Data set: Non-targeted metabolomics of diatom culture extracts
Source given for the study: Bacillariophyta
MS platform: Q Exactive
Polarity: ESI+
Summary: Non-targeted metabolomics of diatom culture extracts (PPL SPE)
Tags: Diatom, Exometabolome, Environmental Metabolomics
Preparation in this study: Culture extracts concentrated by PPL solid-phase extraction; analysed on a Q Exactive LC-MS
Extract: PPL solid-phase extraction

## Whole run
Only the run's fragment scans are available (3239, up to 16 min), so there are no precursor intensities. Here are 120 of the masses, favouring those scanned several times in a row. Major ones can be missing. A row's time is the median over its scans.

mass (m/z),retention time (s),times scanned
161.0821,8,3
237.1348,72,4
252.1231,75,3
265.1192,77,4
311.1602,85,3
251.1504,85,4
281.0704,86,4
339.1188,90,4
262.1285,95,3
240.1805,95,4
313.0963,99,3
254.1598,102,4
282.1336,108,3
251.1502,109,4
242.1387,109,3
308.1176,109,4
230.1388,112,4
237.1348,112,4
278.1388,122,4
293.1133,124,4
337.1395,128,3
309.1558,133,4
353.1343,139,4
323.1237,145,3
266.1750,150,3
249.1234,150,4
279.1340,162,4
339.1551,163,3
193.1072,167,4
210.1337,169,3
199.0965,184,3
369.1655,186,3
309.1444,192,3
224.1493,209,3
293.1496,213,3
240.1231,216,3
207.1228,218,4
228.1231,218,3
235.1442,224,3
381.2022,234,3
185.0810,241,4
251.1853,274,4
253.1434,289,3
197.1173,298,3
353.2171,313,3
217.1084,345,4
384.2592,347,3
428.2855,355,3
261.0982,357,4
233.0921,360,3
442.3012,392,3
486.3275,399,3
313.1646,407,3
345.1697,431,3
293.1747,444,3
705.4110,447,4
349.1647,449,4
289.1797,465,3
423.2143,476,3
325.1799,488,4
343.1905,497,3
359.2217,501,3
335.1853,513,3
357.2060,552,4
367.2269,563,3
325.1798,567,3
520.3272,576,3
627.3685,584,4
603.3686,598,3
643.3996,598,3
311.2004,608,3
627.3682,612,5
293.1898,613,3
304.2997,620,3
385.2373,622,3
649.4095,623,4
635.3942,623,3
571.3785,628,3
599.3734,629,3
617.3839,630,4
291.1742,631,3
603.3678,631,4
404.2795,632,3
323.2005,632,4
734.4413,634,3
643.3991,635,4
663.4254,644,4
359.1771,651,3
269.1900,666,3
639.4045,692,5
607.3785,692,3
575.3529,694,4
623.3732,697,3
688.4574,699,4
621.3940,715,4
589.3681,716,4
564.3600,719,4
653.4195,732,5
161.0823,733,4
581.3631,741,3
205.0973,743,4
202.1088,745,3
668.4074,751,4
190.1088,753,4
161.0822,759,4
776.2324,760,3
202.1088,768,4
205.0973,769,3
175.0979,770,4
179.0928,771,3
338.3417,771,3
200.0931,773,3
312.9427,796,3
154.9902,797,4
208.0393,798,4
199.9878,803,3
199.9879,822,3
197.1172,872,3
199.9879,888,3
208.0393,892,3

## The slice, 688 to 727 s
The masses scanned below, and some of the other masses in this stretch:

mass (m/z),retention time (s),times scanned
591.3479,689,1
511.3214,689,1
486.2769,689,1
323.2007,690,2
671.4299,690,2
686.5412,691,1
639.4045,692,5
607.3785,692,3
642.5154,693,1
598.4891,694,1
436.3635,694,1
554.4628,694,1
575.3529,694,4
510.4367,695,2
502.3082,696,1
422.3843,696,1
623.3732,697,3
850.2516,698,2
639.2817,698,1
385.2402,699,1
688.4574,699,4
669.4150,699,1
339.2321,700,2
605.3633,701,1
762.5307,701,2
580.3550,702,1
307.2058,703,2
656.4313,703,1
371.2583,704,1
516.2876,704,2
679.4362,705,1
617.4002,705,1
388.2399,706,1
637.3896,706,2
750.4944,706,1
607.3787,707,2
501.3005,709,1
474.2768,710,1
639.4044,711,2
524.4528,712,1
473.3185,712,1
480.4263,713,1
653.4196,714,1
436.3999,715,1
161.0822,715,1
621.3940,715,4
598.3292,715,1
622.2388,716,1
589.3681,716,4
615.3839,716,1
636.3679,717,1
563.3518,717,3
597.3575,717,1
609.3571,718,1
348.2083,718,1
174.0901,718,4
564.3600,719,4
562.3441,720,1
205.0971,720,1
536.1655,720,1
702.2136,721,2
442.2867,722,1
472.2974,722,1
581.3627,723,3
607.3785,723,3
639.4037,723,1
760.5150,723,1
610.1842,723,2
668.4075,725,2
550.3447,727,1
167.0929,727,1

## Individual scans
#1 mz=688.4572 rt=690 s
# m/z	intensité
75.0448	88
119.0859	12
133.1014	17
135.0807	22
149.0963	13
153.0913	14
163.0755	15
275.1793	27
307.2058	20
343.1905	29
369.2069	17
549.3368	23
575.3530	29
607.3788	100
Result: Fragments with one fitting formula: 153.0913 C9H13O2+, 119.0859 C9H11+. No formula scored well. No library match.

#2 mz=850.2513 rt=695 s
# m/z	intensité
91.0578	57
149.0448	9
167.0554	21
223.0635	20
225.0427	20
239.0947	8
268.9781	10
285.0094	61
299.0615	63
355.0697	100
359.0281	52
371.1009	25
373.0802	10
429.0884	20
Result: Reads as siloxane background ion.

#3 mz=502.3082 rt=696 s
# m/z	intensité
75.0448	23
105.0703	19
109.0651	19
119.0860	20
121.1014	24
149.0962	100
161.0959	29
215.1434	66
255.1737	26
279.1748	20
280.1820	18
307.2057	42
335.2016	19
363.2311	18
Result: Formula candidates: C29H45NO4P+, score 0.77. Top candidate: [M+H]+ of C29H44NO4P. If C29H45NO4P+: assigned product ions: 307.2057 C22H27O+, 279.1748 C20H23O+, 255.1737 C18H23O+, 215.1434 C15H19O+, 161.0959 C11H13O+, 119.0860 C9H11+, 109.0651 C7H9O+, 105.0703 C8H9+. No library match.

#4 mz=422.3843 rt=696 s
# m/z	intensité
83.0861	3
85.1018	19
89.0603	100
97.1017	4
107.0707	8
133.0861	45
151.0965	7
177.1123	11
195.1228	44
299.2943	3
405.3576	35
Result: [M+NH4]+ of C23H48O5; a weak lead is 2-[2-[2-(2-pentadecoxyethoxy)ethoxy]ethoxy]ethanol, CCCCCCCCCCCCCCCOCCOCCOCCOCCO or something close to it. Class: Organooxygen compounds.
Peak assignments:
- m/z 85.1018 C6H13+
- m/z 107.0707 C4H11O3+
- m/z 151.0965 C6H15O4+
- m/z 195.1228 C8H19O5+
- m/z 405.3576 C23H49O5+ (NH3 lost)

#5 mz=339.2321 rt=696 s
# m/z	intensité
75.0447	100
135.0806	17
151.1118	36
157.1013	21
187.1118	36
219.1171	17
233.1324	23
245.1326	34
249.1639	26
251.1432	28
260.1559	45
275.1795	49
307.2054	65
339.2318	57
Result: Precursor loses CH4O to 307.2054. Fragments with one fitting formula: 157.1013 C12H13+, 151.1118 C10H15O+. No formula scored well. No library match.

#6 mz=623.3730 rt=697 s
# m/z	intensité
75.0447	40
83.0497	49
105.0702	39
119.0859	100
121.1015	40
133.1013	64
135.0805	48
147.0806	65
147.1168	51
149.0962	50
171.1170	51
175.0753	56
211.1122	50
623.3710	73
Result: Formula candidates: C41H51O5+, score 0.57; C33H55N2O7S+, score 0.18. Top candidate: [M+H]+ of C41H50O5. If C41H51O5+: fragments: 211.1122 C15H15O+, 175.0753 C11H11O2+, 171.1170 C13H15+, 147.1168 C11H15+, 147.0806 C10H11O+, 119.0859 C9H11+, 105.0702 C8H9+, 83.0497 C5H7O+, 75.0447 C3H7O2+. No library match.

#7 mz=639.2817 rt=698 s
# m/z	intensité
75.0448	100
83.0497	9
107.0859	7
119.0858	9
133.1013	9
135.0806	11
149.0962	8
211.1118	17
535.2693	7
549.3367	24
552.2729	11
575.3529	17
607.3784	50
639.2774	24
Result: Best ion formula, uncertain: C36H39N4O7+. The call may need more than this one scan.
Peak assignments:
- m/z 75.0448 C3H7O2+
- m/z 83.0497 C5H7O+
- m/z 107.0859 C8H11+
- m/z 119.0858 C9H11+
- m/z 211.1118 C15H15O+
- m/z 552.2729 C33H36N4O4+•
- m/z 639.2774 C36H39N4O7+ (precursor)

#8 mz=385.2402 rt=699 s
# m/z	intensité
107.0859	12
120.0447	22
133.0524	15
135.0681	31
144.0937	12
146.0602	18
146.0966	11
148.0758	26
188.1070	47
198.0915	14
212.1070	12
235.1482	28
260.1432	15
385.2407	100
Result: Fragments with one fitting formula: 146.0966 C10H12N+, 107.0859 C8H11+. Formula candidates: C24H34ClN2+, score 0.09. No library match.

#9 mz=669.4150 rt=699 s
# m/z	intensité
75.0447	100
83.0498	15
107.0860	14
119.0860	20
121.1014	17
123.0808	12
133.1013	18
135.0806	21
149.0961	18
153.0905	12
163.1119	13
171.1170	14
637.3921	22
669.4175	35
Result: Fragments with one fitting formula: 171.1170 C13H15+, 163.1119 C11H15O+, 119.0860 C9H11+, 107.0860 C8H11+. No formula scored well. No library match.

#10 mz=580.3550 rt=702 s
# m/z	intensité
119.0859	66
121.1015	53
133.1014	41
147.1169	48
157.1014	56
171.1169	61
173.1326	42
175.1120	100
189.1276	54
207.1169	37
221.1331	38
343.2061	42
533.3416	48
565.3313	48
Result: Fragments with one fitting formula: 173.1326 C13H17+, 171.1169 C13H15+, 157.1014 C12H13+, 147.1169 C11H15+, 119.0859 C9H11+. Formula candidates: C35H51NO4P+, score 0.16. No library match.

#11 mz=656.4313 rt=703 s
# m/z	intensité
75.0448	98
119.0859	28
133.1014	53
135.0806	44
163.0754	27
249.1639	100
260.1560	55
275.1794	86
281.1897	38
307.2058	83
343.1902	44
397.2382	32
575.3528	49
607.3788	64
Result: Fragments with one fitting formula: 119.0859 C9H11+. No formula scored well. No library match.

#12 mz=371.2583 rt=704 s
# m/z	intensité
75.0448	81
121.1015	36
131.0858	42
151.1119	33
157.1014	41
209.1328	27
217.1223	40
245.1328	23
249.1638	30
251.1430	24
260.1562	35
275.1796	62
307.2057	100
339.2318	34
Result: Best ion formula, uncertain: C24H35O3+.
Peak assignments:
- m/z 75.0448 C3H7O2+
- m/z 131.0858 C10H11+
- m/z 151.1119 C10H15O+
- m/z 157.1014 C12H13+
- m/z 209.1328 C16H17+
- m/z 217.1223 C14H17O2+
- m/z 275.1796 C21H23+
- m/z 307.2057 C22H27O+
- m/z 339.2318 C23H31O2+ (CH4O lost)

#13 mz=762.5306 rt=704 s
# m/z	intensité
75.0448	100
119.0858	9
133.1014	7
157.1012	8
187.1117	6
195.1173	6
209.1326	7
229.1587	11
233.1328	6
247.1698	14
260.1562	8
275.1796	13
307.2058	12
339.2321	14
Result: Fragments with one fitting formula: 157.1012 C12H13+, 119.0858 C9H11+. No formula scored well. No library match.

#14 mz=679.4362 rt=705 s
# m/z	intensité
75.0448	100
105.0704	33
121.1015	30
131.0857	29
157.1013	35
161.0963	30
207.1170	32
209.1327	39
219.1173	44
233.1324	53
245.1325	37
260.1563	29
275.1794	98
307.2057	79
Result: Fragments with one fitting formula: 157.1013 C12H13+, 131.0857 C10H11+, 105.0704 C8H9+. No formula scored well. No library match.

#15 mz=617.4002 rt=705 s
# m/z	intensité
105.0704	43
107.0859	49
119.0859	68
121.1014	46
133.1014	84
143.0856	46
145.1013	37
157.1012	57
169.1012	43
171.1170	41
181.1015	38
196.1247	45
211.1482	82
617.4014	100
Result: Fragments with one fitting formula: 171.1170 C13H15+, 169.1012 C13H13+, 157.1012 C12H13+, 143.0856 C11H11+, 119.0859 C9H11+, 107.0859 C8H11+, 105.0704 C8H9+. Formula candidates: C43H53O3+, score 0.37; C31H57N2O10+, score 0.15. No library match. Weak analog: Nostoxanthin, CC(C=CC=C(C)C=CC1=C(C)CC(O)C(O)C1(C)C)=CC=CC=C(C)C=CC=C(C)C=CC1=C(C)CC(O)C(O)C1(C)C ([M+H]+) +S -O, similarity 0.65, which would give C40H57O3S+.

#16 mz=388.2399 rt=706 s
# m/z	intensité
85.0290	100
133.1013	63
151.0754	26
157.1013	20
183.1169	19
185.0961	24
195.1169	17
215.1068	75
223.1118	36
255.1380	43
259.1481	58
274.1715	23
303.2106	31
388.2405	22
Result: Fragments with one fitting formula: 157.1013 C12H13+, 151.0754 C9H11O2+. No formula scored well. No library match.

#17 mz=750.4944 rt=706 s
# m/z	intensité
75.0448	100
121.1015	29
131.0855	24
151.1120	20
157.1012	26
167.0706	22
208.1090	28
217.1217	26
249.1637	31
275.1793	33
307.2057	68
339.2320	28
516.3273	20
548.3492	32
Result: Fragments with one fitting formula: 167.0706 C9H11O3+, 157.1012 C12H13+, 151.1120 C10H15O+, 131.0855 C10H11+. No formula scored well. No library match.

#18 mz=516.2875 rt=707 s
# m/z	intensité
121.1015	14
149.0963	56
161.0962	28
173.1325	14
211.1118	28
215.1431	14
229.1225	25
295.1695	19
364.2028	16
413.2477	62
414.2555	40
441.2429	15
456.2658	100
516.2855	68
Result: Precursor loses C2H4O2 to 456.2658. Fragments with one fitting formula: 173.1325 C13H17+. Formula candidates: C29H43NO5P+, score 0.25. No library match.

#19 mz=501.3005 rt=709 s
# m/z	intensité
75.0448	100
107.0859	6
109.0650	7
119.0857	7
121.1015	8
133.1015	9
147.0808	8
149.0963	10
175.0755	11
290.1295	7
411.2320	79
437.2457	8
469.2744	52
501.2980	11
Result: Precursor loses CH4O to 469.2744. Fragments with one fitting formula: 119.0857 C9H11+, 109.0650 C7H9O+, 107.0859 C8H11+. No formula scored well. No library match.

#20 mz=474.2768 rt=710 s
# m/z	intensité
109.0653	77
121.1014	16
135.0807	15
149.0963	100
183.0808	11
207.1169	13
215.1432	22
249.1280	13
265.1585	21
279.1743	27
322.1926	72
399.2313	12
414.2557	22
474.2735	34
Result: Precursor loses C2H4O2 to 414.2557. Formula candidates: C27H41NO4P+, score 0.84. Top candidate: [M+H]+ of C27H40NO4P. If C27H41NO4P+: fragments: 279.1743 C20H23O+, 265.1585 C19H21O+, 249.1280 C18H17O+, 215.1432 C15H19O+, 207.1169 C16H15+, 183.0808 C13H11O+, 109.0653 C7H9O+. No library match.

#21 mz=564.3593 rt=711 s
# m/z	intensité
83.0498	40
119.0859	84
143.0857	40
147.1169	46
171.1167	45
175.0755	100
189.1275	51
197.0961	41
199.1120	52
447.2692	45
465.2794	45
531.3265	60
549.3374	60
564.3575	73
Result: Fragments with one fitting formula: 171.1167 C13H15+, 147.1169 C11H15+, 143.0857 C11H11+, 119.0859 C9H11+. No formula scored well. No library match.

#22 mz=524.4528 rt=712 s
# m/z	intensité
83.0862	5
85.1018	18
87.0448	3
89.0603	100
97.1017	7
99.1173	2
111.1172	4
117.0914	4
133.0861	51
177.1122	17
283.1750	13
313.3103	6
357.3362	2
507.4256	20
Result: [M+NH4]+ of C28H58O7; a weak lead is CCCCCCCCCCCCCCCCOCCOCCOCCOCCOCCOCCO or something close to it. Class: Organooxygen compounds.
Peak assignments:
- m/z 83.0862 C6H11+
- m/z 85.1018 C6H13+
- m/z 97.1017 C7H13+
- m/z 283.1750 C12H27O7+
- m/z 507.4256 C28H59O7+ (NH3 lost)

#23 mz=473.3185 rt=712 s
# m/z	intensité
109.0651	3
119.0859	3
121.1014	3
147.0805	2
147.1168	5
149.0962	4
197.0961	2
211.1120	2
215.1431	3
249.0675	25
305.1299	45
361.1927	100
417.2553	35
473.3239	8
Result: Ion C29H46O3P+, likely [M+H]+ of C29H45O3P; structure open. Class: Benzene and substituted derivatives.
Structure candidates for C29H45O3P [M+H]+, most likely first:
- CC(C)(C)c1ccc(OP(C)(=O)Oc2ccc(C(C)(C)C)cc2C(C)(C)C)c(C(C)(C)C)c1: 25%
- bis(2,4-ditert-butylphenyl) methyl phosphite, COP(Oc1ccc(C(C)(C)C)cc1C(C)(C)C)Oc1ccc(C(C)(C)C)cc1C(C)(C)C: 14%
- Cc1cc(C(C)(C)C)c(OP(O)Oc2ccc(C(C)(C)C)cc2C(C)(C)C)c(C(C)(C)C)c1: 11%
- something else: 50%
Peak assignments:
- m/z 147.1168 C11H15+
- m/z 249.0675 C13H14O3P+
- m/z 305.1299 C17H22O3P+
- m/z 361.1927 C21H30O3P+
- m/z 417.2553 C25H38O3P+ (C4H8 lost)

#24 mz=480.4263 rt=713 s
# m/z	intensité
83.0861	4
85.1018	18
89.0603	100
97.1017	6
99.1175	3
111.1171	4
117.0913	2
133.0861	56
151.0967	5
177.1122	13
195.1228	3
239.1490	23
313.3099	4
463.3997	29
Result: [M+NH4]+ of C26H54O6; a weak lead is 2-[2-[2-[2-(2-hexadecoxyethoxy)ethoxy]ethoxy]ethoxy]ethanol, CCCCCCCCCCCCCCCCOCCOCCOCCOCCOCCO or something close to it. Class: Organooxygen compounds.
Peak assignments:
- m/z 83.0861 C6H11+
- m/z 85.1018 C6H13+
- m/z 97.1017 C7H13+
- m/z 151.0967 C6H15O4+
- m/z 239.1490 C10H23O6+
- m/z 463.3997 C26H55O6+ (NH3 lost)

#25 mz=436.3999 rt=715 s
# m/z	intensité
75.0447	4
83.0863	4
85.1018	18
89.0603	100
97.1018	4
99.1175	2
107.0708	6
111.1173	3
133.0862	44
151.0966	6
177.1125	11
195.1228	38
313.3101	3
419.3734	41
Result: Likely 2-[2-[2-(2-hexadecoxyethoxy)ethoxy]ethoxy]ethanol, CCCCCCCCCCCCCCCCOCCOCCOCCOCCO or a close isomer (C24H50O5, [M+NH4]+). Class: Organooxygen compounds.
Peak assignments:
- m/z 85.1018 C6H13+
- m/z 97.1018 C7H13+
- m/z 107.0708 C4H11O3+
- m/z 151.0966 C6H15O4+
- m/z 195.1228 C8H19O5+
- m/z 419.3734 C24H51O5+ (NH3 lost)

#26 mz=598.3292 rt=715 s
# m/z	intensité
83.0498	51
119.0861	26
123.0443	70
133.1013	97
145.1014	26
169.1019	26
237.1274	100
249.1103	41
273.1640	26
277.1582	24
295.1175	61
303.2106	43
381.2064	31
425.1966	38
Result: Fragments with one fitting formula: 123.0443 C7H7O2+. Formula candidates: C34H49NO6P+, score 0.32. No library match.

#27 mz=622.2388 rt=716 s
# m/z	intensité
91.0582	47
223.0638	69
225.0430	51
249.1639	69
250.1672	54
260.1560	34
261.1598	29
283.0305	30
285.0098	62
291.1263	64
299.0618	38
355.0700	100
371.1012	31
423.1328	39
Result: No formula scored well. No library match.

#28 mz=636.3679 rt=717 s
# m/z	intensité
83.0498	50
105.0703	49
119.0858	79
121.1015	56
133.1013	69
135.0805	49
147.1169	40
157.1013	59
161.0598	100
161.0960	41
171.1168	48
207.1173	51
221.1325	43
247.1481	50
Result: Fragments with one fitting formula: 171.1168 C13H15+, 157.1013 C12H13+, 147.1169 C11H15+, 119.0858 C9H11+, 105.0703 C8H9+. Formula candidates: C41H50NO5+, score 0.35. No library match.

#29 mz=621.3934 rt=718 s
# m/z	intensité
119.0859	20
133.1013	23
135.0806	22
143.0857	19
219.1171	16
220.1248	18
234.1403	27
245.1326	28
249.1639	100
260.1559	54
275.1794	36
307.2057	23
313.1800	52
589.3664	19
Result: Best ion formula, uncertain: C42H53O4+.
Peak assignments:
- m/z 119.0859 C9H11+
- m/z 143.0857 C11H11+
- m/z 219.1171 C17H15+
- m/z 220.1248 C17H16+•
- m/z 234.1403 C18H18+•
- m/z 245.1326 C19H17+
- m/z 249.1639 C19H21+
- m/z 260.1559 C20H20+•
- m/z 275.1794 C21H23+
- m/z 307.2057 C22H27O+
- m/z 313.1800 C20H25O3+
- m/z 589.3664 C41H49O3+ (CH4O lost)

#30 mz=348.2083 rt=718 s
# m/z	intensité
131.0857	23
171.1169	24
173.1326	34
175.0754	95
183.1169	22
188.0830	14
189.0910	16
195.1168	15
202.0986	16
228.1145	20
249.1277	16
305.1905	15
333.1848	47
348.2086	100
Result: Likely calcium adduct ion: CaC18H32N2O2+.

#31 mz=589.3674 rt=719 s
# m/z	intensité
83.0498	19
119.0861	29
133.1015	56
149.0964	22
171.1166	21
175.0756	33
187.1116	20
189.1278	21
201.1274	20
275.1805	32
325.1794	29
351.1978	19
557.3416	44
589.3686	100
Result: Best ion formula, uncertain: C41H49O3+.
Peak assignments:
- m/z 83.0498 C5H7O+
- m/z 119.0861 C9H11+
- m/z 171.1166 C13H15+
- m/z 175.0756 C11H11O2+
- m/z 187.1116 C13H15O+
- m/z 189.1278 C13H17O+
- m/z 201.1274 C14H17O+
- m/z 325.1794 C21H25O3+
- m/z 557.3416 C40H45O2+ (CH4O lost)
- m/z 589.3686 C41H49O3+ (precursor)

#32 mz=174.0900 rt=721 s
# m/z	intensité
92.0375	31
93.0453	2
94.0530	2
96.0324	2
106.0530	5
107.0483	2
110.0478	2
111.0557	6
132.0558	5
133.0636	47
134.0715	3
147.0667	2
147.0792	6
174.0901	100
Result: Precursor loses HCN to 147.0792. Fragments with one fitting formula: 134.0715 C7H8N3+, 132.0558 C7H6N3+. No formula scored well. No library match.

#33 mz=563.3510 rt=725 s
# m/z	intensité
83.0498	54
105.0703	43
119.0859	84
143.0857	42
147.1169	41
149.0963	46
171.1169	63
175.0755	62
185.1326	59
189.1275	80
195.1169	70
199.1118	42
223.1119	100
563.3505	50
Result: Fragments with one fitting formula: 171.1169 C13H15+, 147.1169 C11H15+, 143.0857 C11H11+, 119.0859 C9H11+, 105.0703 C8H9+. Formula candidates: C31H51N2O5S+, score 0.49. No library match.

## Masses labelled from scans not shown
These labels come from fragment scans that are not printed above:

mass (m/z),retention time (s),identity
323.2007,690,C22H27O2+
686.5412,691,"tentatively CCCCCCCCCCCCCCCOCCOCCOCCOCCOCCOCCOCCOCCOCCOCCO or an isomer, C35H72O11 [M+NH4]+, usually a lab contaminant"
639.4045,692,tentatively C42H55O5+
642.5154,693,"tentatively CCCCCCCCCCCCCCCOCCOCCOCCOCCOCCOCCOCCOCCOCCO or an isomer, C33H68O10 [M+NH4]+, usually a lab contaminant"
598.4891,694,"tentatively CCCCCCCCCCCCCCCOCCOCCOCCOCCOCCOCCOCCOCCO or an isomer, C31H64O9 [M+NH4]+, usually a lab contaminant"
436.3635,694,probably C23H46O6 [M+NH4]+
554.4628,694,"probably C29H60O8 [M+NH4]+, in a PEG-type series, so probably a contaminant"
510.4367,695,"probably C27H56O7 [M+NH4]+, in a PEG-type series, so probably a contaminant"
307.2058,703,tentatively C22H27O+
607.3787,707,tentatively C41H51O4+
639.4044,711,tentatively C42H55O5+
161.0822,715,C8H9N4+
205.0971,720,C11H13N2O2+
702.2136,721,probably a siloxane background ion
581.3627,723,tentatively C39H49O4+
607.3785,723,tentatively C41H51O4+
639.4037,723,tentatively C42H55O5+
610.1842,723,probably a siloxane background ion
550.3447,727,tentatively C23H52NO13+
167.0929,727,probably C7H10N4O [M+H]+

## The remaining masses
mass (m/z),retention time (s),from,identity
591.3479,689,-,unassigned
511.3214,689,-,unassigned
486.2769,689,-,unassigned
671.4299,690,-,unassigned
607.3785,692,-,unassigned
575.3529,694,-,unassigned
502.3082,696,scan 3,unassigned
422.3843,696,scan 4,"tentatively 2-[2-[2-(2-pentadecoxyethoxy)ethoxy]ethoxy]ethanol or an isomer, C23H48O5 [M+NH4]+, usually a lab contaminant"
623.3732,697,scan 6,unassigned
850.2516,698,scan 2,probably a siloxane background ion
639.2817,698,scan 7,tentatively C36H39N4O7+
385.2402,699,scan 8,unassigned
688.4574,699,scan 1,unassigned
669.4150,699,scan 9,unassigned
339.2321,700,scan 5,unassigned
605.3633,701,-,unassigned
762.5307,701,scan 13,unassigned
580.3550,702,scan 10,unassigned
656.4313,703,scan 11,unassigned
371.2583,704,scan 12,tentatively C24H35O3+
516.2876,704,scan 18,unassigned
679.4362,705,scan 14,unassigned
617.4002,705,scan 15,unassigned
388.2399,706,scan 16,unassigned
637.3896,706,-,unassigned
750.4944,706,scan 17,unassigned
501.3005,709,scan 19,unassigned
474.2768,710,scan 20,unassigned
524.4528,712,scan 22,"tentatively CCCCCCCCCCCCCCCCOCCOCCOCCOCCOCCOCCO or an isomer, C28H58O7 [M+NH4]+, usually a lab contaminant"
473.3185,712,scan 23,probably C29H45O3P [M+H]+
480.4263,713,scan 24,"tentatively 2-[2-[2-[2-(2-hexadecoxyethoxy)ethoxy]ethoxy]ethoxy]ethanol or an isomer, C26H54O6 [M+NH4]+, usually a lab contaminant"
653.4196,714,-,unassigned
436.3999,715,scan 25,"likely 2-[2-[2-(2-hexadecoxyethoxy)ethoxy]ethoxy]ethanol or an isomer, C24H50O5 [M+NH4]+, usually a lab contaminant"
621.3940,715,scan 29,tentatively C42H53O4+
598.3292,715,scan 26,unassigned
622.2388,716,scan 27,unassigned
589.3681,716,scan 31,tentatively C41H49O3+
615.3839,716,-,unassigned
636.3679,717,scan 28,unassigned
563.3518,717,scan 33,unassigned
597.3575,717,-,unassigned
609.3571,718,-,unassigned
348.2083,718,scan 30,probably a calcium adduct ion
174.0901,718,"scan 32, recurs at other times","unassigned (perhaps background, or a peak's tail)"
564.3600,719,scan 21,unassigned
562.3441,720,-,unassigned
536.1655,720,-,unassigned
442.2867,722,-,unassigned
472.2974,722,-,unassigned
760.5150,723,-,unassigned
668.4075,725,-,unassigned